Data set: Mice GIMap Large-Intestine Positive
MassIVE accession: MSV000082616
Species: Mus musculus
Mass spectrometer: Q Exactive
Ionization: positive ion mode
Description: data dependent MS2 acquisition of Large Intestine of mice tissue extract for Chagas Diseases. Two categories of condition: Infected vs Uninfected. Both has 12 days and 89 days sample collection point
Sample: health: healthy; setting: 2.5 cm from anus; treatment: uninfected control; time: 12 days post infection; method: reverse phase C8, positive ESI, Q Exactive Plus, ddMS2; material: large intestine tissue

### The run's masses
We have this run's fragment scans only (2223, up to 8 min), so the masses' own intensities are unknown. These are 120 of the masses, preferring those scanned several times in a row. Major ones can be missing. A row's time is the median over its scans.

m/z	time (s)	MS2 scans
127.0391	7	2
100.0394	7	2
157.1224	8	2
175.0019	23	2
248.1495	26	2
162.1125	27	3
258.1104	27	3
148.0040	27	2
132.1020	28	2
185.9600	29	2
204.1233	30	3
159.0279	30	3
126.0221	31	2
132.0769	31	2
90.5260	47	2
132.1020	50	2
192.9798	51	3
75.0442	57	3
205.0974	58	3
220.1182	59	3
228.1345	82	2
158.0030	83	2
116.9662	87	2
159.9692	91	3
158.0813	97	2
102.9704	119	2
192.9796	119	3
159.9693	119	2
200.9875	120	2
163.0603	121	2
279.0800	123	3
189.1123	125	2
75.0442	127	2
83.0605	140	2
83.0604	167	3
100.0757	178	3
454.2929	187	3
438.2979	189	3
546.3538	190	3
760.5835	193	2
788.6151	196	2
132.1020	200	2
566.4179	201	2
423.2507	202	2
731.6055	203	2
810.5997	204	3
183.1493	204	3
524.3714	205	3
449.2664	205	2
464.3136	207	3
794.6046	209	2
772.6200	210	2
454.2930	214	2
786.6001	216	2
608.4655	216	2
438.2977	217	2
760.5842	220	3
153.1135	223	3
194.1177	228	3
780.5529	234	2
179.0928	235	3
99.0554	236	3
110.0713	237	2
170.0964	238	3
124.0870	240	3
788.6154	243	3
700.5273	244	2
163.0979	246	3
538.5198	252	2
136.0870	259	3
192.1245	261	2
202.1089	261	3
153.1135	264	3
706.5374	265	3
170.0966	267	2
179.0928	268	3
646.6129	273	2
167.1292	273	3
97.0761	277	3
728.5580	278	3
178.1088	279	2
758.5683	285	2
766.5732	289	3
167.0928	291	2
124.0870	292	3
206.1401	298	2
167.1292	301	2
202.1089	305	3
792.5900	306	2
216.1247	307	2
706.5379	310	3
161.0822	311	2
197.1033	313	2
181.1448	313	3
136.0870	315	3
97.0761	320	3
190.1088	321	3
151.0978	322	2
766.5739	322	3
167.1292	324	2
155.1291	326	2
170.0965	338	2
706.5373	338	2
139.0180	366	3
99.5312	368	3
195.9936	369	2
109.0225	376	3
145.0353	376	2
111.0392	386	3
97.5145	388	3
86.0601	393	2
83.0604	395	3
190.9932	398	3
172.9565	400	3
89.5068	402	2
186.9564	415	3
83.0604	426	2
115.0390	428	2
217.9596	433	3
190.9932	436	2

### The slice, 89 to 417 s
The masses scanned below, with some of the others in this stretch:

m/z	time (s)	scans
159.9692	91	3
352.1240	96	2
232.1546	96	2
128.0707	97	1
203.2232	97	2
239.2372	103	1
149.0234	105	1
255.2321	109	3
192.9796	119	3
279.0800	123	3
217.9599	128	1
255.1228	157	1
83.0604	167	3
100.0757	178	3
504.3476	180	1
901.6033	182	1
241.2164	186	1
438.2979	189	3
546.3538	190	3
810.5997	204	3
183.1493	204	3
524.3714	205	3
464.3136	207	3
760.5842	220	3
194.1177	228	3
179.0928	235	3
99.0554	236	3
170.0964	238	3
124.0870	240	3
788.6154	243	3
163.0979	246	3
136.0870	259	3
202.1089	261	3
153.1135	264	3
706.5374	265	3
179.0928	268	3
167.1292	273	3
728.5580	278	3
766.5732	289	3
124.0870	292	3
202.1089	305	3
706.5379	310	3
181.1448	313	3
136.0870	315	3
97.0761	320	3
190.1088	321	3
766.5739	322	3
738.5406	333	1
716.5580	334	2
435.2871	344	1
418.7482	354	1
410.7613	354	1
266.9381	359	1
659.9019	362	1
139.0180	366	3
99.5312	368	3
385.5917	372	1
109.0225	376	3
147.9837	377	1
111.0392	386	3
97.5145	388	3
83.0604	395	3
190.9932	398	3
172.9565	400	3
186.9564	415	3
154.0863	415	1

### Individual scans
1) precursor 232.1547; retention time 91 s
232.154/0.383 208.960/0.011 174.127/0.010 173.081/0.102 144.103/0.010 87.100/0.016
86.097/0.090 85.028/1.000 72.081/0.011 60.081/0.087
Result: Level 3: CAR 4:0 | C11H21NO4 | [M+H]+. Branching and the place of the chain on the backbone are not determined.
Peak assignments: 60.081: C3H10N+ | 85.028: C4H5O2+ | 86.097: C5H12N+ | 173.081: C8H13O4+ loss of C3H9N | 232.154: precursor

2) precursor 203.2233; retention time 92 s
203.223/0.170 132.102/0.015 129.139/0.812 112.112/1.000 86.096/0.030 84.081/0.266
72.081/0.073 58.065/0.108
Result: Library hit: Spermine; C10H26N4; [M+H]+; NCCCNCCCCNCCCN. Class: Organic nitrogen compounds / Organonitrogen compounds.
Peak assignments: 58.065: C3H8N+ | 72.081: C4H10N+ | 84.081: C5H10N+ | 129.139: C7H17N2+ (piece *CCCCNCCCN) | 203.223: precursor

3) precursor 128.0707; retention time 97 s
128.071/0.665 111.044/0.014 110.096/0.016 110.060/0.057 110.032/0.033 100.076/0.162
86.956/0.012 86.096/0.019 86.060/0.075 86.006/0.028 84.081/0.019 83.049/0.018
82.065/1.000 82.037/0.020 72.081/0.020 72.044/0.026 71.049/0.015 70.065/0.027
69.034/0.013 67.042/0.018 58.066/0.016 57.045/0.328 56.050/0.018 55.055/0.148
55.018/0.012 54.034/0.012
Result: The ion is C6H10NO2+.
Peak assignments: 55.055: C4H7+ loss of C2H3NO2 | 82.065: C5H8N+ loss of CH2O2 | 86.060: C4H8NO+ loss of C2H2O | 100.076: C5H10NO+ loss of CO | 110.060: C6H8NO+ loss of H2O | 128.071: precursor

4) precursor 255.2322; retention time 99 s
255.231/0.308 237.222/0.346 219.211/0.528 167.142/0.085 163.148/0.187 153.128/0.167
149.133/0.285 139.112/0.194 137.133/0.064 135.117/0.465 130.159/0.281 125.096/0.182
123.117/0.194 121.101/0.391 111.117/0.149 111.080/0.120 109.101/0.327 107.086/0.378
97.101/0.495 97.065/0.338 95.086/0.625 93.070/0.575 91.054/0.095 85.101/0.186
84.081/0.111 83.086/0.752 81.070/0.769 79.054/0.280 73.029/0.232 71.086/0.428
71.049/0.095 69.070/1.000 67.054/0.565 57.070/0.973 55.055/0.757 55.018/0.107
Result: C16H32O3, seen as [M+H-H2O]+. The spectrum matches 16-hydroxypalmitic acid, OC(=O)CCCCCCCCCCCCCCCO (MSI level 2). Lipid shorthand: FA 16:0;O. Branching and double-bond position are not determined by this spectrum. (Lipids and lipid-like molecules / Fatty Acyls).
Peak assignments: 55.018: C3H3O+ | 55.055: C4H7+ | 57.070: C4H9+ | 67.054: C5H7+ | 69.070: C5H9+ | 71.049: C4H7O+ | 71.086: C5H11+ | 79.054: C6H7+ | 81.070: C6H9+ | 83.086: C6H11+ | 85.101: C6H13+ | 91.054: C7H7+ | 93.070: C7H9+ | 95.086: C7H11+ | 97.065: C6H9O+ | 97.101: C7H13+ | 107.086: C8H11+ | 109.101: C8H13+ | 111.080: C7H11O+ | 111.117: C8H15+ | 121.101: C9H13+ | 123.117: C9H15+ | 125.096: C8H13O+ | 135.117: C10H15+ | 137.133: C10H17+ | 139.112: C9H15O+ | 153.128: C10H17O+ | 167.142: C11H19O+ loss of C5H12O | 219.211: C16H27+ loss of 2 H2O | 237.222: C16H29O+ loss of H2O | 255.231: precursor

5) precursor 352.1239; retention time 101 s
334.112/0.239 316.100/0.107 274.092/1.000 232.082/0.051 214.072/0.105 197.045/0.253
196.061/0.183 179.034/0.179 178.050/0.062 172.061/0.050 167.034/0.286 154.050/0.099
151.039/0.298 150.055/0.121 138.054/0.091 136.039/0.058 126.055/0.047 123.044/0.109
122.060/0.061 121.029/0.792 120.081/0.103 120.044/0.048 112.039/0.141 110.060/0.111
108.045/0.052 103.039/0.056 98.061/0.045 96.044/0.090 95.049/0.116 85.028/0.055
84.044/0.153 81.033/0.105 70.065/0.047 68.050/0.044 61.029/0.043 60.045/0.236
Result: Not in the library, but it fragments like Aceneuramic acid (CC(=O)NC(C(O)CC(=O)C(=O)O)C(O)C(O)C(O)CO) offset by +42.0106 = +C2H2O. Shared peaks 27, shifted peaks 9. Likely C13H21NO10, observed as [M+H]+. The scaffold is a hypothesis.
Peak assignments: 60.045: C2H6NO+ | 68.050: C4H6N+ | 81.033: C5H5O+ | 84.044: C4H6NO+ | 85.028: C4H5O2+ | 95.049: C6H7O+ | 96.044: C5H6NO+ | 98.061: C5H8NO+ | 103.039: C4H7O3+ | 108.045: C6H6NO+ | 110.060: C6H8NO+ | 112.039: C5H6NO2+ | 120.044: C7H6NO+ | 121.029: C7H5O2+ | 122.060: C7H8NO+ | 123.044: C7H7O2+ | 126.055: C6H8NO2+ | 136.039: C7H6NO2+ | 138.054: C7H8NO2+ | 150.055: C8H8NO2+ | 151.039: C8H7O3+ | 154.050: C7H8NO3+ | 167.034: C8H7O4+ | 172.061: C7H10NO4+ | 178.050: C9H8NO3+ | 179.034: C9H7O4+ | 214.072: C9H12NO5+ | 232.082: C9H14NO6+ | 274.092: C11H16NO7+ loss of C2H6O3

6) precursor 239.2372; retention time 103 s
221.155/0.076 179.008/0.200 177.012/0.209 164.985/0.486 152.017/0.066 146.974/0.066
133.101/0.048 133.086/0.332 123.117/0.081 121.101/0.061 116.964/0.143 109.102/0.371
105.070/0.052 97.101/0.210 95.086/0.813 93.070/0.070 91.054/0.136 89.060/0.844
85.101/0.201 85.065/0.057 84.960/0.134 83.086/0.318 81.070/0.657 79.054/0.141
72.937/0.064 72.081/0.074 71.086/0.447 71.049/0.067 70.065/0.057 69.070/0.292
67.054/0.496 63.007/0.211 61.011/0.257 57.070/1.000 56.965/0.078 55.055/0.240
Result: The ion is C16H31O+.
Peak assignments: 55.055: C4H7+ | 57.070: C4H9+ | 67.054: C5H7+ | 69.070: C5H9+ | 71.049: C4H7O+ | 71.086: C5H11+ | 79.054: C6H7+ | 81.070: C6H9+ | 83.086: C6H11+ | 85.065: C5H9O+ | 85.101: C6H13+ | 93.070: C7H9+ | 95.086: C7H11+ | 97.101: C7H13+ | 109.102: C8H13+ | 121.101: C9H13+ | 123.117: C9H15+
Chance of each structure for C16H30O [M+H]+: hexadec-1-yn-3-ol, C#CC(O)CCCCCCCCCCCCC, p=7% | hexadec-1-en-5-one, C=CCCC(=O)CCCCCCCCCCC, p=4% | other, p=89%

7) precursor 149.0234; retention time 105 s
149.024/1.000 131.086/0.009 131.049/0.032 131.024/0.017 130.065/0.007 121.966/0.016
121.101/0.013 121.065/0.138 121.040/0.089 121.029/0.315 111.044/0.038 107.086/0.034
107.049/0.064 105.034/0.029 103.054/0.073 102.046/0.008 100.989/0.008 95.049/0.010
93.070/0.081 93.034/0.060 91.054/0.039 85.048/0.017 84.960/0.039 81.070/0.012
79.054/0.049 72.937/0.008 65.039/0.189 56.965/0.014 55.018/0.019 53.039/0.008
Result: The ion is C8H5O3+. Possibly formed in the source.

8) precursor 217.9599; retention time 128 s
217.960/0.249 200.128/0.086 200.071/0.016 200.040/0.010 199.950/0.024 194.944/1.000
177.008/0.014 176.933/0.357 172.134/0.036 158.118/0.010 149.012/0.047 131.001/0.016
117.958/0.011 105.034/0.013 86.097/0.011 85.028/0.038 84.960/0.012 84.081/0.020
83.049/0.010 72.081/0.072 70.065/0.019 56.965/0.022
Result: Probably not a sample metabolite as such: salt cluster ion, C4H7NO3NaK2+.

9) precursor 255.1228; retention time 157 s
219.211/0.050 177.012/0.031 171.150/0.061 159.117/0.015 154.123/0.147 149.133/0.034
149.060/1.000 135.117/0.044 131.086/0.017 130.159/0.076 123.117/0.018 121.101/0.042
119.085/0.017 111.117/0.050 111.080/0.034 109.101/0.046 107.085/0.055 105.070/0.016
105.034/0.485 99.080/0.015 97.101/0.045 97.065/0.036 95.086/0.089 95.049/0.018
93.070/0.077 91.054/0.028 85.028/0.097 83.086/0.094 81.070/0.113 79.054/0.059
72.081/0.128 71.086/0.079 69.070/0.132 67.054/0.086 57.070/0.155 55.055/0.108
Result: Tentative composition C13H19O5+.
Peak assignments: 55.055: C4H7+ | 57.070: C4H9+ | 67.054: C5H7+ | 69.070: C5H9+ | 71.086: C5H11+ | 79.054: C6H7+ | 81.070: C6H9+ | 83.086: C6H11+ | 85.028: C4H5O2+ | 93.070: C7H9+ | 95.086: C7H11+ | 97.101: C7H13+ | 105.034: C7H5O+ | 107.085: C8H11+ | 109.101: C8H13+ | 111.117: C8H15+ | 121.101: C9H13+ | 135.117: C10H15+ | 149.060: C9H9O2+

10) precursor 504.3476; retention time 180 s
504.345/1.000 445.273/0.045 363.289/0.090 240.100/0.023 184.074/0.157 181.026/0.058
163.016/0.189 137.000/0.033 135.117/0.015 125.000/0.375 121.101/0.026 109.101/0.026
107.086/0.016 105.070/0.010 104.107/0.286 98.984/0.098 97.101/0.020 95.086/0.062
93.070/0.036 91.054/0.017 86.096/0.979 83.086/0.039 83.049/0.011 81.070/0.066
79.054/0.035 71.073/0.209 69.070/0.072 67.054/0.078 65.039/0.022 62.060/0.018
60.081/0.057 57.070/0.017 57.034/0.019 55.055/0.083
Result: Tentative composition C26H51NO6P+. Class: Glycerophospholipids.
Peak assignments: 55.055: C4H7+ | 60.081: C3H10N+ | 67.054: C5H7+ | 69.070: C5H9+ | 81.070: C6H9+ | 86.096: C5H12N+ | 95.086: C7H11+ | 98.984: H4O4P+ | 104.107: C5H14NO+ | 125.000: C2H6O4P+ | 163.016: C5H8O4P+ | 181.026: C5H10O5P+ | 184.074: C5H15NO4P+ | 363.289: C23H39O3+ | 445.273: C23H42O6P+ loss of C3H9N | 504.345: precursor

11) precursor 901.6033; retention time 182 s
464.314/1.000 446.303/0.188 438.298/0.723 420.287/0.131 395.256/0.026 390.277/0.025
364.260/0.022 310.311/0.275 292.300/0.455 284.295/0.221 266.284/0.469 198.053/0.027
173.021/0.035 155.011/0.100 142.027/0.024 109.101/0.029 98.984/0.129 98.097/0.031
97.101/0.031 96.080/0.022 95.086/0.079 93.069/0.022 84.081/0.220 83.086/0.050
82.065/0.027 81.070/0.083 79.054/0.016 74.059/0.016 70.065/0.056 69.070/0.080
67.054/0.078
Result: Fragments with one fitting formula: 95.086 C7H11+, 84.081 C5H10N+, 81.070 C6H9+, 70.065 C4H8N+, 69.070 C5H9+, 67.054 C5H7+. Possible markers: 84.081 (lysine or pipecolate immonium).

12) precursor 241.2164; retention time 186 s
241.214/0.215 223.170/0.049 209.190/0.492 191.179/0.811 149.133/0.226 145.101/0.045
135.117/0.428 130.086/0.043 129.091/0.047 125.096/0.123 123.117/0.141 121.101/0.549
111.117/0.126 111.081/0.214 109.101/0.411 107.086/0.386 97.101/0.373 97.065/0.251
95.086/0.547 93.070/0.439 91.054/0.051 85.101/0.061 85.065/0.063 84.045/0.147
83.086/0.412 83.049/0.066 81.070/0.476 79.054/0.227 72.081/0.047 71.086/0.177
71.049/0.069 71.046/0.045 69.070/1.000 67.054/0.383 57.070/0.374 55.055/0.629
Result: C15H29O2+; most likely C15H28O2 as [M+H]+. No structure assigned. Class: Fatty Acyls.
Peak assignments: 55.055: C4H7+ | 57.070: C4H9+ | 67.054: C5H7+ | 69.070: C5H9+ | 71.049: C4H7O+ | 71.086: C5H11+ | 79.054: C6H7+ | 81.070: C6H9+ | 83.049: C5H7O+ | 83.086: C6H11+ | 85.065: C5H9O+ | 85.101: C6H13+ | 91.054: C7H7+ | 93.070: C7H9+ | 95.086: C7H11+ | 97.065: C6H9O+ | 97.101: C7H13+ | 107.086: C8H11+ | 109.101: C8H13+ | 111.081: C7H11O+ | 111.117: C8H15+ | 121.101: C9H13+ | 123.117: C9H15+ | 125.096: C8H13O+ | 129.091: C7H13O2+ | 191.179: C14H23+ | 209.190: C14H25O+ loss of CH4O | 241.214: precursor

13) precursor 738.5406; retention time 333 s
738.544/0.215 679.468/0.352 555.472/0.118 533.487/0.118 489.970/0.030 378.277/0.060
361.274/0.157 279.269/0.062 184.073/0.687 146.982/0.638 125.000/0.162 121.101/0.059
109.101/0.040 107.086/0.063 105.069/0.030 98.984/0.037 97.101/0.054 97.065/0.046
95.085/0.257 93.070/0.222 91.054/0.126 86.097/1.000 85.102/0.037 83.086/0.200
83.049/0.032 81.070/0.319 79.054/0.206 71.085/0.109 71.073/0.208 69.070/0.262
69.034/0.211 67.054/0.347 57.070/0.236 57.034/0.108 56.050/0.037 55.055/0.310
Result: Tentative composition C40H78NNaO7P+. Class: Glycerophospholipids.
Peak assignments: 55.055: C4H7+ | 57.034: C3H5O+ | 57.070: C4H9+ | 67.054: C5H7+ | 69.034: C4H5O+ | 69.070: C5H9+ | 71.085: C5H11+ | 79.054: C6H7+ | 81.070: C6H9+ | 83.086: C6H11+ | 86.097: C5H12N+ | 91.054: C7H7+ | 93.070: C7H9+ | 95.085: C7H11+ | 97.065: C6H9O+ | 97.101: C7H13+ | 107.086: C8H11+ | 121.101: C9H13+ | 146.982: C2H5NaO4P+ | 279.269: C19H35O+ | 361.274: C23H37O3+ | 679.468: C37H69NaO7P+ loss of C3H9N | 738.544: precursor

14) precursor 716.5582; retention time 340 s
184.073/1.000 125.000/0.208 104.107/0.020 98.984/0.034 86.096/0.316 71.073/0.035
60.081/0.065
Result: Level 3: PC O-32:2 | C40H78NO7P | [M+H]+. Only the total of carbons and double bonds is known.
Peak assignments: 60.081: C3H10N+ | 86.096: C5H12N+ | 125.000: C2H6O4P+ | 184.073: C5H15NO4P+

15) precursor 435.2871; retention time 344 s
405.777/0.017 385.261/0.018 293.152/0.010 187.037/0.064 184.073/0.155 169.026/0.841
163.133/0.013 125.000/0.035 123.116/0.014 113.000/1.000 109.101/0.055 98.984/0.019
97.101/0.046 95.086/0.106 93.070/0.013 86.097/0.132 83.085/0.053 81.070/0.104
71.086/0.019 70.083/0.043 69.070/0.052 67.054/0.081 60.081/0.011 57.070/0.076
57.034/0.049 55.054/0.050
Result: Fragments with one fitting formula: 109.101 C8H13+, 95.086 C7H11+, 86.097 C5H12N+, 83.085 C6H11+, 81.070 C6H9+, 69.070 C5H9+, 67.054 C5H7+, 57.070 C4H9+.

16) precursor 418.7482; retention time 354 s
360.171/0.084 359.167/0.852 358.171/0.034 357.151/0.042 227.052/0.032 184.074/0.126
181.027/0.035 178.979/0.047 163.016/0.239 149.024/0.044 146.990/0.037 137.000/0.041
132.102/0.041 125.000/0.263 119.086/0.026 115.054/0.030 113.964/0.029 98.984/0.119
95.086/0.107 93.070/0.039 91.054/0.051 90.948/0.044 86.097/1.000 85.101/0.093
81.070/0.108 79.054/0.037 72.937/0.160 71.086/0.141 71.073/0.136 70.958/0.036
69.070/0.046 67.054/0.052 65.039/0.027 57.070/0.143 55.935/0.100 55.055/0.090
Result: Fragments with one fitting formula: 95.086 C7H11+, 91.054 C7H7+, 86.097 C5H12N+, 85.101 C6H13+, 81.070 C6H9+, 71.086 C5H11+, 67.054 C5H7+, 57.070 C4H9+, 55.055 C4H7+.

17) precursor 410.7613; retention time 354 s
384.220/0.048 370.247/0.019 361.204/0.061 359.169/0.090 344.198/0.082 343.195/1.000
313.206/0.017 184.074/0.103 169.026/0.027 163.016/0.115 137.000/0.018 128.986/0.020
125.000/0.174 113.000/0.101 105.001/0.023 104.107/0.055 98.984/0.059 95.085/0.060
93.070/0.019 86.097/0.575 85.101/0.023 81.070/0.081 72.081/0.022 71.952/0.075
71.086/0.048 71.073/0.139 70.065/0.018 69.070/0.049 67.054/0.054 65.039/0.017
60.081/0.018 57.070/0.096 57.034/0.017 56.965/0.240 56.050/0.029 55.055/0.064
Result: Fragments with one fitting formula: 104.107 C5H14NO+, 95.085 C7H11+, 86.097 C5H12N+, 81.070 C6H9+, 67.054 C5H7+, 57.070 C4H9+, 55.055 C4H7+.

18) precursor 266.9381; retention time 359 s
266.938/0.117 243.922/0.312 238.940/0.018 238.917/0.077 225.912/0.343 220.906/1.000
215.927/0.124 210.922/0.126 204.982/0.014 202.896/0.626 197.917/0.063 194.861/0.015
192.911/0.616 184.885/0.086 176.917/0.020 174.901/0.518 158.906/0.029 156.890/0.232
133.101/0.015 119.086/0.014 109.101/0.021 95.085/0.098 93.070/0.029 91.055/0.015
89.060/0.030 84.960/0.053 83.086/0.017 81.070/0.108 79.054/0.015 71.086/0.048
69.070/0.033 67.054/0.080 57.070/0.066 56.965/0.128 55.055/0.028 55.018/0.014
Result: Likely inorganic or metal-containing ion.

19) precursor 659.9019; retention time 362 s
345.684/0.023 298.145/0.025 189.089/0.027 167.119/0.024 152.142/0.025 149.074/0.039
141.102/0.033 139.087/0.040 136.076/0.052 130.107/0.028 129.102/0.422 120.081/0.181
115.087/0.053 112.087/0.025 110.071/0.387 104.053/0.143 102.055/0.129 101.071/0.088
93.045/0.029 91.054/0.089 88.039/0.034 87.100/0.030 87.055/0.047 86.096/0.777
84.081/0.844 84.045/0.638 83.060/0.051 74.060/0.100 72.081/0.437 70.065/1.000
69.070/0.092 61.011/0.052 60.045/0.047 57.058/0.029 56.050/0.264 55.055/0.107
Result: Fragments with one fitting formula: 129.102 C6H13N2O+, 120.081 C8H10N+, 115.087 C5H11N2O+, 110.071 C5H8N3+, 102.055 C4H8NO2+, 101.071 C4H9N2O+, 91.054 C7H7+, 86.096 C5H12N+, 84.081 C5H10N+, 84.045 C4H6NO+, 83.060 C4H7N2+, 74.060 C3H8NO+, 72.081 C4H10N+, 70.065 C4H8N+, 69.070 C5H9+, 56.050 C3H6N+, 55.055 C4H7+. Possible markers: 120.081 (phenylalanine immonium), 110.071 (histidine immonium), 86.096 (leucine or isoleucine immonium).

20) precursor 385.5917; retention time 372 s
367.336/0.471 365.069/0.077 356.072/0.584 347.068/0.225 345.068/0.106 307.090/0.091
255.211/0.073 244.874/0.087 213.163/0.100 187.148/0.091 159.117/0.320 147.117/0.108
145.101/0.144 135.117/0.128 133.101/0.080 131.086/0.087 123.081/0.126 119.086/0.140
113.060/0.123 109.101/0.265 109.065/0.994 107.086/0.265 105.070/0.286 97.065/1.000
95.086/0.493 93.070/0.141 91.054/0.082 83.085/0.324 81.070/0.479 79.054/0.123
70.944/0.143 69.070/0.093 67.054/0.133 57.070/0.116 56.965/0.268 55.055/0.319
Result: Fragments with one fitting formula: 159.117 C12H15+, 147.117 C11H15+, 145.101 C11H13+, 135.117 C10H15+, 133.101 C10H13+, 131.086 C10H11+, 123.081 C8H11O+, 119.086 C9H11+, 113.060 C6H9O2+, 109.101 C8H13+, 109.065 C7H9O+, 107.086 C8H11+, 105.070 C8H9+, 97.065 C6H9O+, 95.086 C7H11+, 93.070 C7H9+, 91.054 C7H7+, 83.085 C6H11+, 81.070 C6H9+, 79.054 C6H7+, 69.070 C5H9+, 67.054 C5H7+, 57.070 C4H9+, 55.055 C4H7+.

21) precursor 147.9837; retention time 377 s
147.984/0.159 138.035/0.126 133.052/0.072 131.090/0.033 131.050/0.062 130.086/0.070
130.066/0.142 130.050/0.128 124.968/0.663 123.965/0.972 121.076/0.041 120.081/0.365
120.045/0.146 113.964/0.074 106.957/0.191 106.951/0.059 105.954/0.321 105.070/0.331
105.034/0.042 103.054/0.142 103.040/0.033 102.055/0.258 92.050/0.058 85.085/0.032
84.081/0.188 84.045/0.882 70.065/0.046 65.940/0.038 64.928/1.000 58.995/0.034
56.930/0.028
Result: Likely inorganic or metal-containing ion.

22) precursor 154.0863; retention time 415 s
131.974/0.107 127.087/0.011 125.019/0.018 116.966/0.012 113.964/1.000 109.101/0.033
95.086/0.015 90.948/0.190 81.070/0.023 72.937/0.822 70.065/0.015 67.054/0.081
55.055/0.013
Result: The ion is C8H12NO2+. A better scan would help confirm this. Some main peaks are unassigned, so the spectrum may be mixed.

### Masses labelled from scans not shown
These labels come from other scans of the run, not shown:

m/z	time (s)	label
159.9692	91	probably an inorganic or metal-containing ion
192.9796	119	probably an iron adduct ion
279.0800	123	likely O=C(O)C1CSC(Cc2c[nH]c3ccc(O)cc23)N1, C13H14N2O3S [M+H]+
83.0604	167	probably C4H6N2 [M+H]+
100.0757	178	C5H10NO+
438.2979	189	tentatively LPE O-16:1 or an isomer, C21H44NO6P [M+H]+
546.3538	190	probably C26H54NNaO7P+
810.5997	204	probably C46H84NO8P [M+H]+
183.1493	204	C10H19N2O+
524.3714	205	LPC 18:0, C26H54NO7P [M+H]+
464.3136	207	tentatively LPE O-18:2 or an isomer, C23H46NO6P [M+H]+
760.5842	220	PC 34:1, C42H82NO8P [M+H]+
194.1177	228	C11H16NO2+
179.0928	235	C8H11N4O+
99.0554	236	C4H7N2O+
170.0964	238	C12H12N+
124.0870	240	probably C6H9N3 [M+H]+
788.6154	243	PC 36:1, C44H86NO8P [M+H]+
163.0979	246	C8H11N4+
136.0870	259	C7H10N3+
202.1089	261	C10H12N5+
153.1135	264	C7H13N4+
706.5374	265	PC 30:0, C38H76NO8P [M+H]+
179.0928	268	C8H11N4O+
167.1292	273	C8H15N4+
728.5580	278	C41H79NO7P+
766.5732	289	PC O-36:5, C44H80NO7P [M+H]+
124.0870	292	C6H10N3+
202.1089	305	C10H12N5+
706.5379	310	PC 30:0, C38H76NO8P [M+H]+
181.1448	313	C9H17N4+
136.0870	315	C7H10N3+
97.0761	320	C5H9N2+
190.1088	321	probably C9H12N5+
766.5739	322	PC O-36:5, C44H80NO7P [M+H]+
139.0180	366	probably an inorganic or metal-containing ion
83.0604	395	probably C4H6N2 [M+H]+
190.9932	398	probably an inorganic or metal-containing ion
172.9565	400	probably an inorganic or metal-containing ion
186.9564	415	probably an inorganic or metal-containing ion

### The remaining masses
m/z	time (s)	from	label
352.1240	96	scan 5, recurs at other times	probably C13H21NO10 [M+H]+ (perhaps background, or a peak's tail)
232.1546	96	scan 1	CAR 4:0, C11H21NO4 [M+H]+
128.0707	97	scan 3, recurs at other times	C6H10NO2+ (perhaps background, or a peak's tail)
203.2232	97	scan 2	putatively Spermine, C10H26N4 [M+H]+
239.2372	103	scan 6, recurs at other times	C16H31O+ (perhaps background, or a peak's tail)
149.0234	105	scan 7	probably C8H5O3+
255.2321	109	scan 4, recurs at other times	putatively 16-hydroxypalmitic acid or an isomer, C16H32O3 [M+H-H2O]+ (perhaps background, or a peak's tail)
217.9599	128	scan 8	probably a salt cluster ion
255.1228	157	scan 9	tentatively C13H19O5+
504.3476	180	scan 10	tentatively C26H51NO6P+
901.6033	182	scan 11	no label
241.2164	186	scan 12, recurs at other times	probably C15H28O2 [M+H]+ (perhaps background, or a peak's tail)
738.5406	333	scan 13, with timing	probably [M+Na]+ of the molecule that gives 716.5580 (PC O-32:2)
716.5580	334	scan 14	PC O-32:2, C40H78NO7P [M+H]+
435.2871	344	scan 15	no label
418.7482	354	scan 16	no label
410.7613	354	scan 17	no label
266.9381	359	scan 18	probably an inorganic or metal-containing ion
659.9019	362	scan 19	no label
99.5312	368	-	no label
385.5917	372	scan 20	no label
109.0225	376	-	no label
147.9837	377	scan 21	probably an inorganic or metal-containing ion
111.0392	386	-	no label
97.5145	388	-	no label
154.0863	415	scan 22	probably C8H12NO2+ (the spectrum may be mixed)

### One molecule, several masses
- At 334 s, 2 masses probably come from one molecule, PC O-32:2 (C40H78NO7P): 716.5580 [M+H]+ and 738.5406 [M+Na]+.